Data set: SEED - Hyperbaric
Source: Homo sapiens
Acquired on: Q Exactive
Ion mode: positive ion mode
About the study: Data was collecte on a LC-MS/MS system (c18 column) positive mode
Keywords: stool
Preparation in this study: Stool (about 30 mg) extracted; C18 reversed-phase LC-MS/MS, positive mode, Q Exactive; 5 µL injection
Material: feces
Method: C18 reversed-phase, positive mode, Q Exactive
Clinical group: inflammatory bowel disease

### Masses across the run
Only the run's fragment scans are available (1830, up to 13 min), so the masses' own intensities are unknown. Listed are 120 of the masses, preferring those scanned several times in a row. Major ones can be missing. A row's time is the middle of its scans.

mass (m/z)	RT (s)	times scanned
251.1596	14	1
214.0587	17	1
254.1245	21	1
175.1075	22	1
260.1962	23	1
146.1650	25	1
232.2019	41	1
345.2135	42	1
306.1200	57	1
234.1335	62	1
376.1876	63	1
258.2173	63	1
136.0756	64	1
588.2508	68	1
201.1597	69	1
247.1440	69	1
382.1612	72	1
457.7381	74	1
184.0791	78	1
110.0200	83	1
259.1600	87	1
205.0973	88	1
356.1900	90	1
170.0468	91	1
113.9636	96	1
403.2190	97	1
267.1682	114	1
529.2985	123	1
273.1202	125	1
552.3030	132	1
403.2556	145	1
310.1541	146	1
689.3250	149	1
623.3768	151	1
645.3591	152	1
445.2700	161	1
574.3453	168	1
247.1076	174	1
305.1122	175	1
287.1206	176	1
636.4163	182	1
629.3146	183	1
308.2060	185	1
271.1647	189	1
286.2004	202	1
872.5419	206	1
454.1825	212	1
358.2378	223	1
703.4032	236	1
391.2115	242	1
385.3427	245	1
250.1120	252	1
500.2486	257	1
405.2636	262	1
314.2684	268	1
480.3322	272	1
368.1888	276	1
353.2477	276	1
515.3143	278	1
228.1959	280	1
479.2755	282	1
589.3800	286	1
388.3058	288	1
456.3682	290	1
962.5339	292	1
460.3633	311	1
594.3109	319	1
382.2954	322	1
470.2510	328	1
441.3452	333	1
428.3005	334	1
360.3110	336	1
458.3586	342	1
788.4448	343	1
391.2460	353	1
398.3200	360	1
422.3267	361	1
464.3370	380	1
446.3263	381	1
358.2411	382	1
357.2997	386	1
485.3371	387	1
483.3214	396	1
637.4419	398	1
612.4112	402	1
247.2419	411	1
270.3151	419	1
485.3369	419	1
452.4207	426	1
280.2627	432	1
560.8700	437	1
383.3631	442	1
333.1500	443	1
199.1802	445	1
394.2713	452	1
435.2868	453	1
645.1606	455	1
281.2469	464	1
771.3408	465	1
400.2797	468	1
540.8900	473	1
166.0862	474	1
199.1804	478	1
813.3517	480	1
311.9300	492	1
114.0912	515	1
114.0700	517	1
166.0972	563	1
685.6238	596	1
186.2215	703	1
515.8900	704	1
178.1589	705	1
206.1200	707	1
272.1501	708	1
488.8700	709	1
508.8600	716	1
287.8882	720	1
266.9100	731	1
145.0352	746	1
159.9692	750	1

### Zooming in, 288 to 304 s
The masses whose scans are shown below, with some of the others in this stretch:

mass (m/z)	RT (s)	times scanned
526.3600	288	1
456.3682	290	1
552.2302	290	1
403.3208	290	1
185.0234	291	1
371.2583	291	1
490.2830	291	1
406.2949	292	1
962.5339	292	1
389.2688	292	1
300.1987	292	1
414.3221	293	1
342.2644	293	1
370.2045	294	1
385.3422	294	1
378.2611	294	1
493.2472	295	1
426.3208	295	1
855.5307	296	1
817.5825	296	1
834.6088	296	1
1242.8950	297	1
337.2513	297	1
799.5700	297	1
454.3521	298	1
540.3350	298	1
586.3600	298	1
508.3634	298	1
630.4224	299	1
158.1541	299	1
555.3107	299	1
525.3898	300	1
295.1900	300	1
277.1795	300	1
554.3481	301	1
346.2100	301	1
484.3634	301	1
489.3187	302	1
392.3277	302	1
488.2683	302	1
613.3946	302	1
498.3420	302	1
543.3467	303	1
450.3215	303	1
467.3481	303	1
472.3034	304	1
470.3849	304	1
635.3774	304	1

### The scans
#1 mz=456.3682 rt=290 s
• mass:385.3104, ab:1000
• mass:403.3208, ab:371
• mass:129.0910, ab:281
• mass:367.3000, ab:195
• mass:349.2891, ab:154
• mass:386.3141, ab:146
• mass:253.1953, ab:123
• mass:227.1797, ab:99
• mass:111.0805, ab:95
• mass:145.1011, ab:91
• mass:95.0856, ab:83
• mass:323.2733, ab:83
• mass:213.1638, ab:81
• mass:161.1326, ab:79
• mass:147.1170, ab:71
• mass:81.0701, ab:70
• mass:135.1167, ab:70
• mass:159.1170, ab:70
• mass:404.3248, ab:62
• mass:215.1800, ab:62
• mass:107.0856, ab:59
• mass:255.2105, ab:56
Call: Tentatively CC(O)C(O)CCC(C)C1CCC2C3C(O)CC4CC(O)CCC4(C)C3CC(O)C12C or a related isomer (C26H46O5, [M+NH4]+). Estimated probability 0.52. Likely class: Steroids and steroid derivatives.
Assigned peaks:
- 403.3208 = C26H43O3+ (2 H2O + NH3 lost)
- 385.3104 = C26H41O2+
- 367.3000 = C26H39O+
- 323.2733 = C24H35+
- 227.1797 = C17H23+
- 215.1800 = C16H23+
- 213.1638 = C16H21+
- 161.1326 = C12H17+
- 159.1170 = C12H15+
- 147.1170 = C11H15+
- 145.1011 = C11H13+
- 135.1167 = C10H15+
- 129.0910 = C7H13O2+
- 111.0805 = C7H11O+
- 107.0856 = C8H11+
- 95.0856 = C7H11+
- 81.0701 = C6H9+
Possible structures for C26H46O5 [M+NH4]+ (probability):
- CC(O)C(O)CCC(C)C1CCC2C3C(O)CC4CC(O)CCC4(C)C3CC(O)C12C 22%
- CC(CCC(O)CCO)C1CCC2C3C(O)CC4CC(O)CCC4(C)C3CC(O)C12C 13%
- none of these 65%

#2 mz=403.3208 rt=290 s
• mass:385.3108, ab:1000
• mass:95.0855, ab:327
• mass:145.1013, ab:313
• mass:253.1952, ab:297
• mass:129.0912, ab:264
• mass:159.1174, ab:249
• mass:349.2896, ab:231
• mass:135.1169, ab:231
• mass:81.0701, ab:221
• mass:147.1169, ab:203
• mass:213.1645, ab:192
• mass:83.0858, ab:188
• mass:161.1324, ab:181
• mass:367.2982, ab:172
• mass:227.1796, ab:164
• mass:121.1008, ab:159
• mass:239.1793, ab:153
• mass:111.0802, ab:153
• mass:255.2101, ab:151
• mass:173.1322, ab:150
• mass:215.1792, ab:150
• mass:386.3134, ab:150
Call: Elutes with scan 1, and together they fit one molecule, C26H46O5, as [M+NH4]+ there and [M+H-2H2O]+ here. The ion is then C26H43O3+.
Assigned peaks:
- 385.3108 = C26H41O2+ (H2O lost)
- 367.2982 = C26H39O+ (2 H2O lost)
- 349.2896 = C26H37+ (3 H2O lost)
- 255.2101 = C19H27+ (C7H16O3 lost)
- 227.1796 = C17H23+ (C9H20O3 lost)
- 215.1792 = C16H23+ (C10H20O3 lost)
- 213.1645 = C16H21+ (C10H22O3 lost)
- 173.1322 = C13H17+
- 161.1324 = C12H17+
- 159.1174 = C12H15+
- 147.1169 = C11H15+
- 145.1013 = C11H13+
- 135.1169 = C10H15+
- 129.0912 = C7H13O2+
- 121.1008 = C9H13+
- 111.0802 = C7H11O+
- 95.0855 = C7H11+
- 83.0858 = C6H11+
- 81.0701 = C6H9+

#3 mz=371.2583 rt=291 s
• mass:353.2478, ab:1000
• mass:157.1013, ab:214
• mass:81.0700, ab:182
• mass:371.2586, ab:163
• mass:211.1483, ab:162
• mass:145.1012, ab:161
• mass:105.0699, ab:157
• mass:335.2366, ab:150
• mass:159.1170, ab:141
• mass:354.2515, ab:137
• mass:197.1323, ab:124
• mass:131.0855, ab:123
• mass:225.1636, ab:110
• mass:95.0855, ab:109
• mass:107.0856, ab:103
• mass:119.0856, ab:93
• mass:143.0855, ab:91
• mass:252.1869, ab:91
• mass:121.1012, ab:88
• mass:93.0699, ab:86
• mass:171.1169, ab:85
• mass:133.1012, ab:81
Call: The ion is C24H35O3+. Estimated probability 1.00. Likely class: Steroids and steroid derivatives.
Assigned peaks:
- 371.2586 = precursor
- 353.2478 = C24H33O2+ (H2O lost)
- 335.2366 = C24H31O+ (2 H2O lost)
- 225.1636 = C17H21+ (C7H14O3 lost)
- 211.1483 = C16H19+ (C8H16O3 lost)
- 197.1323 = C15H17+ (C9H18O3 lost)
- 171.1169 = C13H15+
- 159.1170 = C12H15+
- 157.1013 = C12H13+
- 145.1012 = C11H13+
- 143.0855 = C11H11+
- 133.1012 = C10H13+
- 131.0855 = C10H11+
- 121.1012 = C9H13+
- 119.0856 = C9H11+
- 107.0856 = C8H11+
- 105.0699 = C8H9+
- 95.0855 = C7H11+
- 93.0699 = C7H9+
- 81.0700 = C6H9+

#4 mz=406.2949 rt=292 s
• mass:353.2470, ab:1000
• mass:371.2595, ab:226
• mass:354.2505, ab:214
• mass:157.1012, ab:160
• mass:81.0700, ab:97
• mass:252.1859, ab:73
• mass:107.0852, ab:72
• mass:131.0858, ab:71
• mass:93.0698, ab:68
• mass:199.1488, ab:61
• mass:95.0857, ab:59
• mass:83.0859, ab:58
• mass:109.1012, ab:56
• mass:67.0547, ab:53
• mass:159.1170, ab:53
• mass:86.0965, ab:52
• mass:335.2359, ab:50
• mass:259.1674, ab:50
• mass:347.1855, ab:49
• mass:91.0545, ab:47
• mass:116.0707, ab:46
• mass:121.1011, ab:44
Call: The ion is C24H40NO4+. Estimated probability 0.98. Likely class: Steroids and steroid derivatives.
Assigned peaks:
- 371.2595 = C24H35O3+ (H2O + NH3 lost)
- 353.2470 = C24H33O2+ (2 H2O + NH3 lost)
- 335.2359 = C24H31O+
- 199.1488 = C15H19+
- 159.1170 = C12H15+
- 157.1012 = C12H13+
- 131.0858 = C10H11+
- 121.1011 = C9H13+
- 109.1012 = C8H13+
- 107.0852 = C8H11+
- 95.0857 = C7H11+
- 93.0698 = C7H9+
- 91.0545 = C7H7+
- 83.0859 = C6H11+
- 81.0700 = C6H9+
- 67.0547 = C5H7+

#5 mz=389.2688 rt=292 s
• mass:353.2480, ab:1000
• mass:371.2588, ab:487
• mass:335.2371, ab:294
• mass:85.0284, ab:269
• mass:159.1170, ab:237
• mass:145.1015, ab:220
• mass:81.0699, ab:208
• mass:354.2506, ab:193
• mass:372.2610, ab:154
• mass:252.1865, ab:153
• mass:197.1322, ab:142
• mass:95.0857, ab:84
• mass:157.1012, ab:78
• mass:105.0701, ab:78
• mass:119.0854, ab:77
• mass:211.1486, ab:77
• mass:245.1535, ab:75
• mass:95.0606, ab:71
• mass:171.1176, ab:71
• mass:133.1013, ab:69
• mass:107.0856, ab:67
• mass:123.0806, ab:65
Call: The ion is C24H37O4+. Estimated probability 1.00. Likely class: Steroids and steroid derivatives.
Assigned peaks:
- 371.2588 = C24H35O3+ (H2O lost)
- 353.2480 = C24H33O2+ (2 H2O lost)
- 335.2371 = C24H31O+ (3 H2O lost)
- 252.1865 = C19H24+•
- 245.1535 = C16H21O2+ (C8H16O2 lost)
- 211.1486 = C16H19+ (C8H18O4 lost)
- 197.1322 = C15H17+ (C9H20O4 lost)
- 171.1176 = C13H15+
- 159.1170 = C12H15+
- 157.1012 = C12H13+
- 145.1015 = C11H13+
- 133.1013 = C10H13+
- 123.0806 = C8H11O+
- 119.0854 = C9H11+
- 107.0856 = C8H11+
- 105.0701 = C8H9+
- 95.0857 = C7H11+
- 85.0284 = C4H5O2+
- 81.0699 = C6H9+

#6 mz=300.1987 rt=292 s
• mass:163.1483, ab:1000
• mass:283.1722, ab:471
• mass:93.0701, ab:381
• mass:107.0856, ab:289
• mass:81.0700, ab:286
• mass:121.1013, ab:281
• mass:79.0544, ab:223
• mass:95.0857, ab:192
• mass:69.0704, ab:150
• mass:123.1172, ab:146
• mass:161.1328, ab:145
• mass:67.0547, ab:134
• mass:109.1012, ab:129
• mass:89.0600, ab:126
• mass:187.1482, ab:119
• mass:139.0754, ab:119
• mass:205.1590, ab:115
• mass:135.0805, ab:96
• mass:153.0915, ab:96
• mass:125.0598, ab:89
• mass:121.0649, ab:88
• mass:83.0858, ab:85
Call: The ion is C16H30NO2S+. Estimated probability 0.93.
Assigned peaks:
- 283.1722 = C16H27O2S+ (NH3 lost)
- 205.1590 = C14H21O+
- 187.1482 = C14H19+
- 163.1483 = C12H19+ (C4H11NO2S lost)
- 161.1328 = C12H17+
- 153.0915 = C9H13O2+ (C7H17NS lost)
- 139.0754 = C8H11O2+ (C8H19NS lost)
- 135.0805 = C9H11O+
- 125.0598 = C7H9O2+ (C9H21NS lost)
- 123.1172 = C9H15+ (C7H15NO2S lost)
- 121.1013 = C9H13+ (C7H17NO2S lost)
- 121.0649 = C8H9O+
- 109.1012 = C8H13+ (C8H17NO2S lost)
- 107.0856 = C8H11+ (C8H19NO2S lost)
- 95.0857 = C7H11+
- 93.0701 = C7H9+
- 83.0858 = C6H11+
- 81.0700 = C6H9+
- 79.0544 = C6H7+
- 69.0704 = C5H9+
- 67.0547 = C5H7+

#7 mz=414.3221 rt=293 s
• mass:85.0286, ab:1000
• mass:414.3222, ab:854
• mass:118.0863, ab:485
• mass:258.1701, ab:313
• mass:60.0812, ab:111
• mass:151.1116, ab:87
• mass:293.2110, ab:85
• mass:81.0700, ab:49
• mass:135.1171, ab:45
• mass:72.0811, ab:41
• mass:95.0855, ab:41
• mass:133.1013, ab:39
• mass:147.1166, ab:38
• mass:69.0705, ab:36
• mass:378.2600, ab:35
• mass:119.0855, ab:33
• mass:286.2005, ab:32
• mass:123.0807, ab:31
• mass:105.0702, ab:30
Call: Lipid: CAR 16:1;O (C23H43NO5, [M+H]+).
Assigned peaks:
- 414.3222 = precursor
- 258.1701 = C13H24NO4+ (C10H20O lost)
- 151.1116 = C10H15O+
- 135.1171 = C10H15+
- 118.0863 = C5H12NO2+
- 95.0855 = C7H11+
- 85.0286 = C4H5O2+
- 81.0700 = C6H9+
- 72.0811 = C4H10N+
- 60.0812 = C3H10N+

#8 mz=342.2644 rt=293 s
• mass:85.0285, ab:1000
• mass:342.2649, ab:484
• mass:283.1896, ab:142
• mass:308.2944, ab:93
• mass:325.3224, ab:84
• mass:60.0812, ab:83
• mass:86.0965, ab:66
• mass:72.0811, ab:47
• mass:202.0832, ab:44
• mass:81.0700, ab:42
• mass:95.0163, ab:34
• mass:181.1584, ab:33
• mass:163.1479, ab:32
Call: Lipid: CAR 12:1 (C19H35NO4, [M+H]+). Double-bond position and branching are not determined.
Assigned peaks:
- 342.2649 = precursor
- 283.1896 = C16H27O4+ (C3H9N lost)
- 86.0965 = C5H12N+
- 85.0285 = C4H5O2+
- 81.0700 = C6H9+
- 72.0811 = C4H10N+
- 60.0812 = C3H10N+

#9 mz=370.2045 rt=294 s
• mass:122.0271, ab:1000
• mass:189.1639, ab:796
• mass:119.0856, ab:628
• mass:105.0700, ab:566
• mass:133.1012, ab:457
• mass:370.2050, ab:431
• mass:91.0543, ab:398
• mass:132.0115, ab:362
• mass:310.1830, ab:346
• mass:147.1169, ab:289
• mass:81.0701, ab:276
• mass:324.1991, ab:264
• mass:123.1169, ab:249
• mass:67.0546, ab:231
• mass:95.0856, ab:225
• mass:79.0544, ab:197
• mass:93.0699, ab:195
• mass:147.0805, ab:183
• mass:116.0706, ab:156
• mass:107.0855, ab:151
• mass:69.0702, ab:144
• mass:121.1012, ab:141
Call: Likely formula C19H31NO4S ([M+H]+, ion C19H32NO4S+). Estimated probability 0.92.
Assigned peaks:
- 370.2050 = precursor
- 324.1991 = C18H30NO2S+ (CH2O2 lost)
- 310.1830 = C17H28NO2S+ (C2H4O2 lost)
- 189.1639 = C14H21+ (C5H11NO4S lost)
- 147.1169 = C11H15+
- 147.0805 = C10H11O+
- 133.1012 = C10H13+
- 132.0115 = C4H6NO2S+
- 123.1169 = C9H15+
- 122.0271 = C3H8NO2S+
- 121.1012 = C9H13+
- 119.0856 = C9H11+
- 116.0706 = C5H10NO2+
- 107.0855 = C8H11+
- 105.0700 = C8H9+
- 95.0856 = C7H11+
- 93.0699 = C7H9+
- 91.0543 = C7H7+
- 81.0701 = C6H9+
- 79.0544 = C6H7+
- 69.0702 = C5H9+
- 67.0546 = C5H7+
Possible structures for C19H31NO4S [M+H]+ (probability):
- CCCCCCCC=CC=CC=CC(CC(=O)O)SCC(N)C(=O)O (in silico) 14%
- none of these 86%

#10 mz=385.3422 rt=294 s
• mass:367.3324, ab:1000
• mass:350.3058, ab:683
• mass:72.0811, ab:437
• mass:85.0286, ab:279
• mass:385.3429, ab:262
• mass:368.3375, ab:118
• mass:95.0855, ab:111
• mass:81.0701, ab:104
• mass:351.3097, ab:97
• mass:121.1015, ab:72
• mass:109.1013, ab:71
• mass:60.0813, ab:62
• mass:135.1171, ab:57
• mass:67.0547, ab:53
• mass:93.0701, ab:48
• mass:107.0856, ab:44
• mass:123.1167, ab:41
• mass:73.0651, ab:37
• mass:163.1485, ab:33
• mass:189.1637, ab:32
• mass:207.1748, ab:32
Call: Likely formula C22H44N2O3 ([M+H]+, ion C22H45N2O3+). Estimated probability 0.97.
Assigned peaks:
- 385.3429 = precursor
- 367.3324 = C22H43N2O2+ (H2O lost)
- 350.3058 = C22H40NO2+ (H2O + NH3 lost)
- 135.1171 = C10H15+
- 123.1167 = C9H15+
- 121.1015 = C9H13+
- 109.1013 = C8H13+
- 107.0856 = C8H11+
- 95.0855 = C7H11+
- 93.0701 = C7H9+
- 85.0286 = C4H5O2+
- 81.0701 = C6H9+
- 72.0811 = C4H10N+
- 67.0547 = C5H7+
- 60.0813 = C3H10N+

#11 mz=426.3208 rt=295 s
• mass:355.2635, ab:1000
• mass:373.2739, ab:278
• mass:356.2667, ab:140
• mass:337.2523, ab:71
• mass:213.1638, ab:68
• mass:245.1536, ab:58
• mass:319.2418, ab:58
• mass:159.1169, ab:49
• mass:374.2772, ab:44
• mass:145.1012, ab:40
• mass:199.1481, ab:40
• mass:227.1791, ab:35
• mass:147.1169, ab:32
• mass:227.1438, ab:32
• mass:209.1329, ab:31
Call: cholic acid, C24H40O5, [M+NH4]+, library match (level 2). SMILES CC(CCC(=O)O)C1CCC2C3C(O)CC4CC(O)CCC4(C)C3CC(O)C12C. Compound class: Lipids and lipid-like molecules > Steroids and steroid derivatives.
Assigned peaks:
- 373.2739 = C24H37O3+ (2 H2O + NH3 lost)
- 355.2635 = C24H35O2+
- 337.2523 = C24H33O+
- 227.1791 = C17H23+
- 227.1438 = C16H19O+
- 213.1638 = C16H21+
- 209.1329 = C16H17+
- 199.1481 = C15H19+
- 159.1169 = C12H15+
- 147.1169 = C11H15+
- 145.1012 = C11H13+

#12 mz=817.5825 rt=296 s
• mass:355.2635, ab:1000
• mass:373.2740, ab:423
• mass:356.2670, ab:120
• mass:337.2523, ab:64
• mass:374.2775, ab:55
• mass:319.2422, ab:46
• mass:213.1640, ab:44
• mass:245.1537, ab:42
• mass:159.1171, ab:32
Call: Elutes with scan 11, and together they fit one molecule, C24H40O5, as [M+NH4]+ there and [2M+H]+ here. That would make the ion C48H81O10+.
Assigned peaks:
- 373.2740 = C24H37O3+
- 355.2635 = C24H35O2+
- 337.2523 = C24H33O+
- 319.2422 = C24H31+
- 245.1537 = C16H21O2+
- 213.1640 = C16H21+

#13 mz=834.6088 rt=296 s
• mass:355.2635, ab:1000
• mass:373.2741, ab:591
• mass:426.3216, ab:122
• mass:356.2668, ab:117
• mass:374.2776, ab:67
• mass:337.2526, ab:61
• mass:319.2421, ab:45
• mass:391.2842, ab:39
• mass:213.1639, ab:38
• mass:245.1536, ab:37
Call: Comes out with scan 11, and together they fit one molecule, C24H40O5, as [M+NH4]+ there and [2M+NH4]+ here. That would make the ion C48H84NO10+.
Assigned peaks:
- 426.3216 = C24H44NO5+
- 373.2741 = C24H37O3+
- 355.2635 = C24H35O2+
- 337.2526 = C24H33O+
- 319.2421 = C24H31+

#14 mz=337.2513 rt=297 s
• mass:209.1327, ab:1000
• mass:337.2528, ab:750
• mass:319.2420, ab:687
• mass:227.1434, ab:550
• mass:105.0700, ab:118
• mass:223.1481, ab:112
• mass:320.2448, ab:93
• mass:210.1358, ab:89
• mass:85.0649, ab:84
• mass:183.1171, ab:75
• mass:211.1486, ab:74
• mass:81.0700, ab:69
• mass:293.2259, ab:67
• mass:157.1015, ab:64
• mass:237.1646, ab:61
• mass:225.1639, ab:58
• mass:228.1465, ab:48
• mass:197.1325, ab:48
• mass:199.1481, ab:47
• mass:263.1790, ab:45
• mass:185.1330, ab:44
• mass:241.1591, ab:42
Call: Best ion formula, uncertain: C24H33O+. May be an in-source fragment. Estimated probability 0.84.
Assigned peaks:
- 337.2528 = precursor
- 319.2420 = C24H31+ (H2O lost)
- 293.2259 = C22H29+ (C2H4O lost)
- 263.1790 = C20H23+ (C4H10O lost)
- 241.1591 = C17H21O+ (C7H12 lost)
- 237.1646 = C18H21+ (C6H12O lost)
- 227.1434 = C16H19O+ (C8H14 lost)
- 225.1639 = C17H21+ (C7H12O lost)
- 223.1481 = C17H19+ (C7H14O lost)
- 211.1486 = C16H19+ (C8H14O lost)
- 209.1327 = C16H17+ (C8H16O lost)
- 199.1481 = C15H19+ (C9H14O lost)
- 197.1325 = C15H17+ (C9H16O lost)
- 185.1330 = C14H17+ (C10H16O lost)
- 183.1171 = C14H15+ (C10H18O lost)
- 157.1015 = C12H13+ (C12H20O lost)
- 105.0700 = C8H9+
- 85.0649 = C5H9O+
- 81.0700 = C6H9+

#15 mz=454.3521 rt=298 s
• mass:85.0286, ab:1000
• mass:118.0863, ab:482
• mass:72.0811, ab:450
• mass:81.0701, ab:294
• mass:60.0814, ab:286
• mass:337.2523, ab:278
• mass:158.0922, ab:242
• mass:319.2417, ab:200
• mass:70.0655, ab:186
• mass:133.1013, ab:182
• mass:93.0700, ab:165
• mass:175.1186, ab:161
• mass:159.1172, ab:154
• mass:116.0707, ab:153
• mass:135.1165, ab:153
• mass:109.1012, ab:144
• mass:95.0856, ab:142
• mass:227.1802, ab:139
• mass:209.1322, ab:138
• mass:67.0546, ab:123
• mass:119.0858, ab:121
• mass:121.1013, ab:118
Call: Fragments are those of a acylcarnitine. Mass fits CAR 19:2;O, C26H47NO5, as [M+H]+.
Assigned peaks:
- 337.2523 = C24H33O+
- 227.1802 = C17H23+
- 209.1322 = C16H17+
- 159.1172 = C12H15+
- 135.1165 = C10H15+
- 133.1013 = C10H13+
- 121.1013 = C9H13+
- 119.0858 = C9H11+
- 118.0863 = C5H12NO2+
- 116.0707 = C5H10NO2+
- 109.1012 = C8H13+
- 95.0856 = C7H11+
- 93.0700 = C7H9+
- 85.0286 = C4H5O2+
- 81.0701 = C6H9+
- 72.0811 = C4H10N+
- 70.0655 = C4H8N+
- 67.0546 = C5H7+
- 60.0814 = C3H10N+

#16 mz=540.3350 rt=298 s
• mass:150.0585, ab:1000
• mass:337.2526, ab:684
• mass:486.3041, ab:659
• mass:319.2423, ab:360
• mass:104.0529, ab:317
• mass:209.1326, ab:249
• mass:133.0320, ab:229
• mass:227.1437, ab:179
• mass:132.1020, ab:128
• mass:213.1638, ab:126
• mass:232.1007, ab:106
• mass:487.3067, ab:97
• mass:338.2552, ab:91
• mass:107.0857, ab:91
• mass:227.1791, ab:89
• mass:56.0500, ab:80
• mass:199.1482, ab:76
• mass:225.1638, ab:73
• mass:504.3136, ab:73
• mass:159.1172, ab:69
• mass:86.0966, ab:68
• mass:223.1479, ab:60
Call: Likely formula C29H49NO6S ([M+H]+, ion C29H50NO6S+). Estimated probability 0.94. Likely class: Steroids and steroid derivatives.
Assigned peaks:
- 504.3136 = C29H46NO4S+ (2 H2O lost)
- 486.3041 = C29H44NO3S+ (3 H2O lost)
- 232.1007 = C10H18NO3S+
- 227.1791 = C17H23+
- 227.1437 = C16H19O+
- 225.1638 = C17H21+
- 223.1479 = C17H19+
- 213.1638 = C16H21+
- 209.1326 = C16H17+
- 199.1482 = C15H19+
- 159.1172 = C12H15+
- 150.0585 = C5H12NO2S+
- 133.0320 = C5H9O2S+
- 132.1020 = C6H14NO2+
- 107.0857 = C8H11+
- 104.0529 = C4H10NS+
- 86.0966 = C5H12N+
- 56.0500 = C3H6N+

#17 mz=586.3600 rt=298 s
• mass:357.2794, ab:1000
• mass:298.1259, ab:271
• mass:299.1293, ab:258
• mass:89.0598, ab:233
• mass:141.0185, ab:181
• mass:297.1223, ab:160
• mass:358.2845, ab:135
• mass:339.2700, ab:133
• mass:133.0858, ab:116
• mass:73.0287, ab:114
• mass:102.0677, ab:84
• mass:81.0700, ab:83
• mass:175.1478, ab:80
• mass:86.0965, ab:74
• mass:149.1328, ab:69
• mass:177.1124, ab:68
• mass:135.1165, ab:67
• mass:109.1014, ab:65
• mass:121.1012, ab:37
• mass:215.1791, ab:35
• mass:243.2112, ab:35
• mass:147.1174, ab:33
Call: Likely formula C30H48O10 ([M+NH4]+, ion C30H52NO10+). Estimated probability 0.90. Likely class: Steroids and steroid derivatives.
Assigned peaks:
- 357.2794 = C24H37O2+
- 177.1124 = C8H17O4+
- 175.1478 = C13H19+
- 149.1328 = C11H17+
- 141.0185 = C6H5O4+
- 135.1165 = C10H15+
- 133.0858 = C6H13O3+
- 109.1014 = C8H13+
- 89.0598 = C4H9O2+
- 81.0700 = C6H9+
- 73.0287 = C3H5O2+
Possible structures for C30H48O10 [M+NH4]+ (probability):
- chenodeoxycholoyl-24-O-(beta-glucuronate), CC(CCC(=O)OC1OC(C(=O)O)C(O)C(O)C1O)C1CCC2C3C(O)CC4CC(O)CCC4(C)C3CCC12C 20%
- hyodeoxycholate 6-O-(beta-glucuronate), CC(CCC(=O)O)C1CCC2C3CC(OC4OC(C(=O)O)C(O)C(O)C4O)C4CC(O)CCC4(C)C3CCC12C 9%
- deoxycholic acid 3-glucuronide, CC(CCC(=O)O)C1CCC2C3CCC4CC(OC5OC(C(=O)O)C(O)C(O)C5O)CCC4(C)C3CC(O)C12C 7%
- deoxycholoyl-24-O-(beta-glucuronate), CC(CCC(=O)OC1OC(C(=O)O)C(O)C(O)C1O)C1CCC2C3CCC4CC(O)CCC4(C)C3CC(O)C12C 6%
- CC(CCC(=O)O)C1CCC2C3C(O)CC4CC(OC5OC(C(=O)O)C(O)C(O)C5O)CCC4(C)C3CCC12C 5%
- none of these 53%

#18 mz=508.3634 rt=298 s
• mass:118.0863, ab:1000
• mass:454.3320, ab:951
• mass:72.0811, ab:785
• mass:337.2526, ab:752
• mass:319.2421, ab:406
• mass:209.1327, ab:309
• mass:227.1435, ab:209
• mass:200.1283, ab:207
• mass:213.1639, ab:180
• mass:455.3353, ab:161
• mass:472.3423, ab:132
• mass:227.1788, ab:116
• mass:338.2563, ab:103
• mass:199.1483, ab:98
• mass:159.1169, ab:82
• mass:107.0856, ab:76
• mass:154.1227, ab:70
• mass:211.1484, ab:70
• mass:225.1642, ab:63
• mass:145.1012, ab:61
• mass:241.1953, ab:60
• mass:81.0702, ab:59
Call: Likely formula C29H49NO6 ([M+H]+, ion C29H50NO6+). Estimated probability 0.94. Likely class: Steroids and steroid derivatives.
Assigned peaks:
- 472.3423 = C29H46NO4+ (2 H2O lost)
- 454.3320 = C29H44NO3+ (3 H2O lost)
- 241.1953 = C18H25+
- 227.1788 = C17H23+
- 227.1435 = C16H19O+
- 225.1642 = C17H21+
- 213.1639 = C16H21+
- 211.1484 = C16H19+
- 209.1327 = C16H17+
- 200.1283 = C10H18NO3+
- 199.1483 = C15H19+
- 159.1169 = C12H15+
- 154.1227 = C9H16NO+
- 145.1012 = C11H13+
- 118.0863 = C5H12NO2+
- 107.0856 = C8H11+
- 81.0702 = C6H9+
- 72.0811 = C4H10N+

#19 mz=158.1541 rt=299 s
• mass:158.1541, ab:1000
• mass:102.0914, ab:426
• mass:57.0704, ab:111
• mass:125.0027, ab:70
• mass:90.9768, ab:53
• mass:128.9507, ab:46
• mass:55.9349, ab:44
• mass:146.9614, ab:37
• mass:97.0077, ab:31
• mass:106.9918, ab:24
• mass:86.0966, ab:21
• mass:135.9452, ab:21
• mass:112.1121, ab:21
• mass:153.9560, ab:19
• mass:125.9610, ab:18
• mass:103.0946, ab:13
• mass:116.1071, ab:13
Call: The ion is C9H20NO+. Estimated probability 1.00.
Assigned peaks:
- 158.1541 = precursor
- 112.1121 = C7H14N+ (C2H6O lost)
- 102.0914 = C5H12NO+ (C4H8 lost)
- 86.0966 = C5H12N+ (C4H8O lost)
- 57.0704 = C4H9+ (C5H11NO lost)

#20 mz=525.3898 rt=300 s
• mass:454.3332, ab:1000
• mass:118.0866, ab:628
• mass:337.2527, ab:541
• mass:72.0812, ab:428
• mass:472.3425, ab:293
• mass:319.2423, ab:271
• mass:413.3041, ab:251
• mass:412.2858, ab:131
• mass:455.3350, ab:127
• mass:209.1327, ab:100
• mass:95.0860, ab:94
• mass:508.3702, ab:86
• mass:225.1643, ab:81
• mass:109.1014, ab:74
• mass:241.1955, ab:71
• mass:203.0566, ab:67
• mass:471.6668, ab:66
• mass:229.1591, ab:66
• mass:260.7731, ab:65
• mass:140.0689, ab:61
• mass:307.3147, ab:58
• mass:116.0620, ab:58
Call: Elutes with scan 18, and the two masses fit one molecule, C29H49NO6, as [M+H]+ there and [M+NH4]+ here. [M+NH4]+ of C29H49NO6; probably Val-CA, CC(C)C(NC(=O)CCC(C)C1CCC2C3C(O)CC4CC(O)CCC4(C)C3CC(O)C12C)C(=O)O or a near isomer. Estimated probability 0.76. Likely class: Steroids and steroid derivatives.
Assigned peaks:
- 472.3425 = C29H46NO4+ (2 H2O + NH3 lost)
- 454.3332 = C29H44NO3+
- 413.3041 = C27H41O3+
- 412.2858 = C26H38NO3+
- 241.1955 = C18H25+
- 229.1591 = C16H21O+
- 225.1643 = C17H21+
- 209.1327 = C16H17+
- 118.0866 = C5H12NO2+
- 109.1014 = C8H13+
- 95.0860 = C7H11+
- 72.0812 = C4H10N+
Possible structures for C29H49NO6 [M+NH4]+ (probability):
- Val-CA, CC(C)C(NC(=O)CCC(C)C1CCC2C3C(O)CC4CC(O)CCC4(C)C3CC(O)C12C)C(=O)O 24%
- Val-gMCA, CC(C)C(NC(=O)CCC(C)C1CCC2C3C(O)C(O)C4CC(O)CCC4(C)C3CCC12C)C(=O)O (in silico) 6%
- none of these 70%

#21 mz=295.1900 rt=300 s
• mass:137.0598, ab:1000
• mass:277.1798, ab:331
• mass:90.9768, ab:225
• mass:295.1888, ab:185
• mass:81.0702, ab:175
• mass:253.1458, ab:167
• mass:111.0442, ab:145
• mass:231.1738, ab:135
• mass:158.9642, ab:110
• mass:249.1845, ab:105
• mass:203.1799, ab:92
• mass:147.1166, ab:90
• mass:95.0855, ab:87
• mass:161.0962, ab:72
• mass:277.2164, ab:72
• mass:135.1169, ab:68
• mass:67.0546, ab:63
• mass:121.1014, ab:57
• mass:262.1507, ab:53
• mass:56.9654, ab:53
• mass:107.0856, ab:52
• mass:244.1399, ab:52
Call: Likely formula C17H26O4 ([M+H]+, ion C17H27O4+). Estimated probability 0.81.
Assigned peaks:
- 295.1888 = precursor
- 277.1798 = C17H25O3+ (H2O lost)
- 249.1845 = C16H25O2+ (CH2O2 lost)
- 231.1738 = C16H23O+ (CH2O2 + H2O lost)
- 203.1799 = C15H23+ (C2H4O4 lost)
- 161.0962 = C11H13O+ (C6H14O3 lost)
- 147.1166 = C11H15+ (C6H12O4 lost)
- 137.0598 = C8H9O2+ (C9H18O2 lost)
- 135.1169 = C10H15+ (C7H12O4 lost)
- 121.1014 = C9H13+ (C8H14O4 lost)
- 111.0442 = C6H7O2+ (C11H20O2 lost)
- 107.0856 = C8H11+ (C9H16O4 lost)
- 95.0855 = C7H11+
- 81.0702 = C6H9+
- 67.0546 = C5H7+

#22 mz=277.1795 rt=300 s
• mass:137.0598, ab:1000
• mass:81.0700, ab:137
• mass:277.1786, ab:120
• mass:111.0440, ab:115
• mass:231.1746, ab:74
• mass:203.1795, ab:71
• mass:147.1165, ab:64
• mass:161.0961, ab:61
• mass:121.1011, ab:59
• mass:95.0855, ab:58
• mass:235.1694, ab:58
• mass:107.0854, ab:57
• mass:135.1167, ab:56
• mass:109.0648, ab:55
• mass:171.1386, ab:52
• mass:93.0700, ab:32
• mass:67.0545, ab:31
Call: Comes out with scan 21, and together they fit one molecule, C17H26O4, as [M+H]+ there and [M+H-H2O]+ here. That would make the ion C17H25O3+.
Assigned peaks:
- 277.1786 = precursor
- 235.1694 = C15H23O2+ (C2H2O lost)
- 231.1746 = C16H23O+ (CH2O2 lost)
- 203.1795 = C15H23+ (C2H2O3 lost)
- 171.1386 = C10H19O2+ (C7H6O lost)
- 161.0961 = C11H13O+ (C6H12O2 lost)
- 147.1165 = C11H15+ (C6H10O3 lost)
- 137.0598 = C8H9O2+ (C9H16O lost)
- 135.1167 = C10H15+ (C7H10O3 lost)
- 121.1011 = C9H13+ (C8H12O3 lost)
- 111.0440 = C6H7O2+ (C11H18O lost)
- 109.0648 = C7H9O+ (C10H16O2 lost)
- 107.0854 = C8H11+ (C9H14O3 lost)
- 95.0855 = C7H11+ (C10H14O3 lost)
- 81.0700 = C6H9+ (C11H16O3 lost)

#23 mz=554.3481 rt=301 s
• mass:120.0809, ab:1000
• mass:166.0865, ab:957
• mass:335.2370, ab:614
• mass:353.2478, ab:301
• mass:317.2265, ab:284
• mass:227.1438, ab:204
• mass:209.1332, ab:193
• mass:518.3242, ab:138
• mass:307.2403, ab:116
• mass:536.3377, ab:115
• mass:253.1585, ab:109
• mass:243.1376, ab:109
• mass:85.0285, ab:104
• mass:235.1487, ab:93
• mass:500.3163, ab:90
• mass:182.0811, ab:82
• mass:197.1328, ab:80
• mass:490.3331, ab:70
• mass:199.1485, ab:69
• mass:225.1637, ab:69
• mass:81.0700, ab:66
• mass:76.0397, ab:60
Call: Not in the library, but it fragments like Phe-gMCA (CC(CCC(=O)NC(Cc1ccccc1)C(=O)O)C1CCC2C3C(O)C(O)C4CC(O)CCC4(C)C3CCC12C) offset by -2.0157 = -H2. So [M+H]+ of C33H47NO6. The formula is firmer than the structure.
Assigned peaks:
- 536.3377 = C33H46NO5+ (H2O lost)
- 500.3163 = C33H42NO3+ (3 H2O lost)
- 353.2478 = C24H33O2+
- 335.2370 = C24H31O+
- 317.2265 = C24H29+
- 235.1487 = C18H19+
- 227.1438 = C16H19O+
- 225.1637 = C17H21+
- 209.1332 = C16H17+
- 199.1485 = C15H19+
- 197.1328 = C15H17+
- 166.0865 = C9H12NO2+
- 120.0809 = C8H10N+
- 81.0700 = C6H9+

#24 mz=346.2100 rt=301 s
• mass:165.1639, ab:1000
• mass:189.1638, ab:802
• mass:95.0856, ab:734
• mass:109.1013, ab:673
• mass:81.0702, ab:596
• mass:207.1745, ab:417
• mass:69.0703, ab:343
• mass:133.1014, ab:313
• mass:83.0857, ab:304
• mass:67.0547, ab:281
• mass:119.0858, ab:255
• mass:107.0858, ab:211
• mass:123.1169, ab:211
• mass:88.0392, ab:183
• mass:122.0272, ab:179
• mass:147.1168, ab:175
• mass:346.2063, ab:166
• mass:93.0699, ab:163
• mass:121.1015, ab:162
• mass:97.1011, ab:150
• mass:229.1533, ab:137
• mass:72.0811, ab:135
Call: By mass alone: 165.1639 C12H21+, 147.1168 C11H15+, 133.1014 C10H13+, 123.1169 C9H15+, 121.1015 C9H13+, 119.0858 C9H11+, 109.1013 C8H13+, 107.0858 C8H11+, 97.1011 C7H13+, 95.0856 C7H11+, 93.0699 C7H9+, 88.0392 C3H6NO2+, 83.0857 C6H11+, 81.0702 C6H9+, 72.0811 C4H10N+, 69.0703 C5H9+, 67.0547 C5H7+. Ranked ion formulas (unconfirmed): C17H29N3NaO3+, score 0.11. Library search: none.

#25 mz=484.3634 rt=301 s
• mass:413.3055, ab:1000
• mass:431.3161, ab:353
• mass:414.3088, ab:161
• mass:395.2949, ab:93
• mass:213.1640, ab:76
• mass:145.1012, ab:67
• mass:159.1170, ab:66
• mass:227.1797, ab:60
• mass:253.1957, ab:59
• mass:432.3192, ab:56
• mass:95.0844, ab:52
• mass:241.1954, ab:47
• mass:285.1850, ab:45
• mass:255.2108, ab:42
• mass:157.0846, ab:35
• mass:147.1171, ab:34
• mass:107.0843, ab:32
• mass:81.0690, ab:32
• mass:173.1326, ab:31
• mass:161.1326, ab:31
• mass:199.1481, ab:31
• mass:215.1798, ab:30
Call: Likely formula C27H46O6 ([M+NH4]+, ion C27H50NO6+). Estimated probability 0.90.
Assigned peaks:
- 431.3161 = C27H43O4+ (2 H2O + NH3 lost)
- 413.3055 = C27H41O3+
- 395.2949 = C27H39O2+
- 255.2108 = C19H27+
- 253.1957 = C19H25+
- 241.1954 = C18H25+
- 227.1797 = C17H23+
- 213.1640 = C16H21+
- 159.1170 = C12H15+
- 145.1012 = C11H13+
Possible structures for C27H46O6 [M+NH4]+ (probability):
- CC(CCC(O)C(C)C(=O)O)C1CCC2C3C(O)CC4CC(O)CCC4(C)C3CC(O)C12C 24%
- CC(CCCC(CO)C(=O)O)C1CCC2C3C(O)CC4CC(O)CCC4(C)C3CC(O)C12C 13%
- CC(CC(O)CC(C)C1CCC2C3C(O)CC4CC(O)CCC4(C)C3CC(O)C12C)C(=O)O 4%
- CC(CCCC(C)C1CCC2C3C(O)CC4CC(O)C(O)CC4(C)C3CC(O)C12C)C(=O)O 3%
- none of these 56%

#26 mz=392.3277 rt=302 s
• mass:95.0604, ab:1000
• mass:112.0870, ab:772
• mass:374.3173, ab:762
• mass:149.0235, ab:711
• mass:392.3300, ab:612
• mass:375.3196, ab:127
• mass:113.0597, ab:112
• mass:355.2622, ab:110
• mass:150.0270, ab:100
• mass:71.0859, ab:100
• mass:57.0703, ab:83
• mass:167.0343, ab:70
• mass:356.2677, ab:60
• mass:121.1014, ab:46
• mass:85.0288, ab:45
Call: Precursor loses H2O to 374.3173. By mass alone: 113.0597 C6H9O2+, 112.0870 C5H10N3+, 95.0604 C5H7N2+, 71.0859 C5H11+, 57.0703 C4H9+. Ranked ion formulas (unconfirmed): C23H42N3O2+, score 0.30. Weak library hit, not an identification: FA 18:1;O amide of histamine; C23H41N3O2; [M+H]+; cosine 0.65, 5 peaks.

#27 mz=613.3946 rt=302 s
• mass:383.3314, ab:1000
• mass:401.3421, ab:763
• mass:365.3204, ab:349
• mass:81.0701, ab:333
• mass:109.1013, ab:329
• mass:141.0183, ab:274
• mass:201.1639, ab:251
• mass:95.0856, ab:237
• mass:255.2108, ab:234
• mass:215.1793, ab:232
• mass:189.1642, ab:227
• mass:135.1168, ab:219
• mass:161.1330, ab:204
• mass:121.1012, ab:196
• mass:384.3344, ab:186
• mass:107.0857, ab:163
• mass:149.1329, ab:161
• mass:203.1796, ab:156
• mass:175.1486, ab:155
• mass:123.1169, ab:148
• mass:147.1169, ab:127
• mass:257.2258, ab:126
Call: The ion is C33H57O10+. Estimated probability 0.97. Likely class: Steroids and steroid derivatives.
Assigned peaks:
- 401.3421 = C27H45O2+
- 383.3314 = C27H43O+
- 257.2258 = C19H29+
- 255.2108 = C19H27+
- 215.1793 = C16H23+
- 203.1796 = C15H23+
- 201.1639 = C15H21+
- 189.1642 = C14H21+
- 175.1486 = C13H19+
- 161.1330 = C12H17+
- 149.1329 = C11H17+
- 147.1169 = C11H15+
- 141.0183 = C6H5O4+
- 135.1168 = C10H15+
- 123.1169 = C9H15+
- 121.1012 = C9H13+
- 109.1013 = C8H13+
- 107.0857 = C8H11+
- 95.0856 = C7H11+
- 81.0701 = C6H9+

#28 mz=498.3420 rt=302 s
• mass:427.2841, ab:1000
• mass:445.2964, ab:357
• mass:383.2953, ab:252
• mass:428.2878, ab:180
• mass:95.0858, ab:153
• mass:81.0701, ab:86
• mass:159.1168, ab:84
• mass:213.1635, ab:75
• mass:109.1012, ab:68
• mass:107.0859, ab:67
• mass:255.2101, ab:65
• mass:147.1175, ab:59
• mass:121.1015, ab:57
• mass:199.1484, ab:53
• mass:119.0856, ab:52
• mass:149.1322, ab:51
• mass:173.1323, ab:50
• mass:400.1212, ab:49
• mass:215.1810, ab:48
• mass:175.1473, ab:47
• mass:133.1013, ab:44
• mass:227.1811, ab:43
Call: Likely formula C27H44O7 ([M+NH4]+, ion C27H48NO7+). Estimated probability 0.95. Likely class: Steroids and steroid derivatives.
Assigned peaks:
- 445.2964 = C27H41O5+ (2 H2O + NH3 lost)
- 427.2841 = C27H39O4+
- 383.2953 = C26H39O2+
- 255.2101 = C19H27+
- 213.1635 = C16H21+
- 199.1484 = C15H19+
- 175.1473 = C13H19+
- 173.1323 = C13H17+
- 159.1168 = C12H15+
- 149.1322 = C11H17+
- 147.1175 = C11H15+
- 133.1013 = C10H13+
- 121.1015 = C9H13+
- 119.0856 = C9H11+
- 109.1012 = C8H13+
- 107.0859 = C8H11+
- 95.0858 = C7H11+
- 81.0701 = C6H9+
Possible structures for C27H44O7 [M+NH4]+ (probability):
- CC(CCCC(C(=O)O)C(=O)O)C1CCC2C3C(O)CC4CC(O)CCC4(C)C3CC(O)C12C (in silico) 13%
- none of these 87%

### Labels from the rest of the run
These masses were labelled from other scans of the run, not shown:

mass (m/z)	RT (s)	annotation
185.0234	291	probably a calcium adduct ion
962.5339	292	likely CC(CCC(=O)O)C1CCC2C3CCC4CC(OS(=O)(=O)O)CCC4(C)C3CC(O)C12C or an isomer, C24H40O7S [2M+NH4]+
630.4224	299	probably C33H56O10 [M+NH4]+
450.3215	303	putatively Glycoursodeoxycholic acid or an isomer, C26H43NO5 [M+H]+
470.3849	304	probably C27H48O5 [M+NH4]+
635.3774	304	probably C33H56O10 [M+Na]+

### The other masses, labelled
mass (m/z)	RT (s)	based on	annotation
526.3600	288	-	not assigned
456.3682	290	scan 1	tentatively CC(O)C(O)CCC(C)C1CCC2C3C(O)CC4CC(O)CCC4(C)C3CC(O)C12C or an isomer, C26H46O5 [M+NH4]+
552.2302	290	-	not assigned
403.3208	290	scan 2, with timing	probably [M+H-2H2O]+ of the molecule that gives 456.3682 (C26H46O5)
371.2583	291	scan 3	C24H35O3+
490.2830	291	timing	probably [M+NH4]+ of the molecule that gives 962.5339 (C24H40O7S)
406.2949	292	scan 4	C24H40NO4+
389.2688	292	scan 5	C24H37O4+
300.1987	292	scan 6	C16H30NO2S+
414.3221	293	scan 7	CAR 16:1;O, C23H43NO5 [M+H]+
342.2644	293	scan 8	CAR 12:1, C19H35NO4 [M+H]+
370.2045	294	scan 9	probably C19H31NO4S [M+H]+
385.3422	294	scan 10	probably C22H44N2O3 [M+H]+
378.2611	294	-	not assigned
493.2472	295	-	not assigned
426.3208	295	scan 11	putatively cholic acid, C24H40O5 [M+NH4]+
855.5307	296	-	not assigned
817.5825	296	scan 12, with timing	probably [2M+H]+ of the molecule that gives 426.3208 (putatively cholic acid)
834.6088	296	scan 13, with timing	probably [2M+NH4]+ of the molecule that gives 426.3208 (putatively cholic acid)
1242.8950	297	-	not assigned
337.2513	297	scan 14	tentatively C24H33O+
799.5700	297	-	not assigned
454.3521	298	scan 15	CAR 19:2;O, C26H47NO5 [M+H]+
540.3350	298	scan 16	probably C29H49NO6S [M+H]+
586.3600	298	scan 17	probably C30H48O10 [M+NH4]+
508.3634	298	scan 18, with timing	probably [M+H]+ of the molecule that gives 525.3898 (likely Val-CA or an isomer)
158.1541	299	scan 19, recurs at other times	C9H20NO+ (perhaps background, or a peak's tail)
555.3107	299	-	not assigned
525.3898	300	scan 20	likely Val-CA or an isomer, C29H49NO6 [M+NH4]+
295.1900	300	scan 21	probably C17H26O4 [M+H]+
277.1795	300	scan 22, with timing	probably [M+H-H2O]+ of the molecule that gives 295.1900 (C17H26O4)
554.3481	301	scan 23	probably C33H47NO6 [M+H]+
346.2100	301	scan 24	not assigned
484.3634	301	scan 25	probably C27H46O6 [M+NH4]+
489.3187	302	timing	probably [M+Na]+ of the molecule that gives 484.3634 (C27H46O6)
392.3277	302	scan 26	not assigned
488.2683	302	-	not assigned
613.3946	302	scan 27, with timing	probably [M+H]+ of the molecule that gives 630.4224 (C33H56O10)
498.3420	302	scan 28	probably C27H44O7 [M+NH4]+
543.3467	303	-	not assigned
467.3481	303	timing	probably [M+NH4]+ of the molecule that gives 450.3215 (putatively Glycoursodeoxycholic acid or an isomer)
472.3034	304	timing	probably [M+Na]+ of the molecule that gives 450.3215 (putatively Glycoursodeoxycholic acid or an isomer)

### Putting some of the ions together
- At 290 s, 2 masses probably come from one molecule, tentatively CC(O)C(O)CCC(C)C1CCC2C3C(O)CC4CC(O)CCC4(C)C3CC(O)C12C or an isomer (C26H46O5): 456.3682 [M+NH4]+ and 403.3208 [M+H-2H2O]+.
- At 292 s, 2 masses probably come from one molecule, likely CC(CCC(=O)O)C1CCC2C3CCC4CC(OS(=O)(=O)O)CCC4(C)C3CC(O)C12C or an isomer (C24H40O7S): 962.5339 [2M+NH4]+ and 490.2830 [M+NH4]+.
- At 295 s, 3 masses probably come from one molecule, putatively cholic acid (C24H40O5): 426.3208 [M+NH4]+, 817.5825 [2M+H]+ and 834.6088 [2M+NH4]+.
- At 299 s, 2 masses probably come from one molecule, C33H56O10: 630.4224 [M+NH4]+ and 613.3946 [M+H]+.
- At 300 s, 2 masses probably come from one molecule, likely Val-CA or an isomer (C29H49NO6): 525.3898 [M+NH4]+ and 508.3634 [M+H]+.
- At 300 s, 2 masses probably come from one molecule, C17H26O4: 295.1900 [M+H]+ and 277.1795 [M+H-H2O]+.
- At 301 s, 2 masses probably come from one molecule, C27H46O6: 484.3634 [M+NH4]+ and 489.3187 [M+Na]+.
- At 303 s, 3 masses probably come from one molecule, putatively Glycoursodeoxycholic acid or an isomer (C26H43NO5): 450.3215 [M+H]+, 472.3034 [M+Na]+ and 467.3481 [M+NH4]+.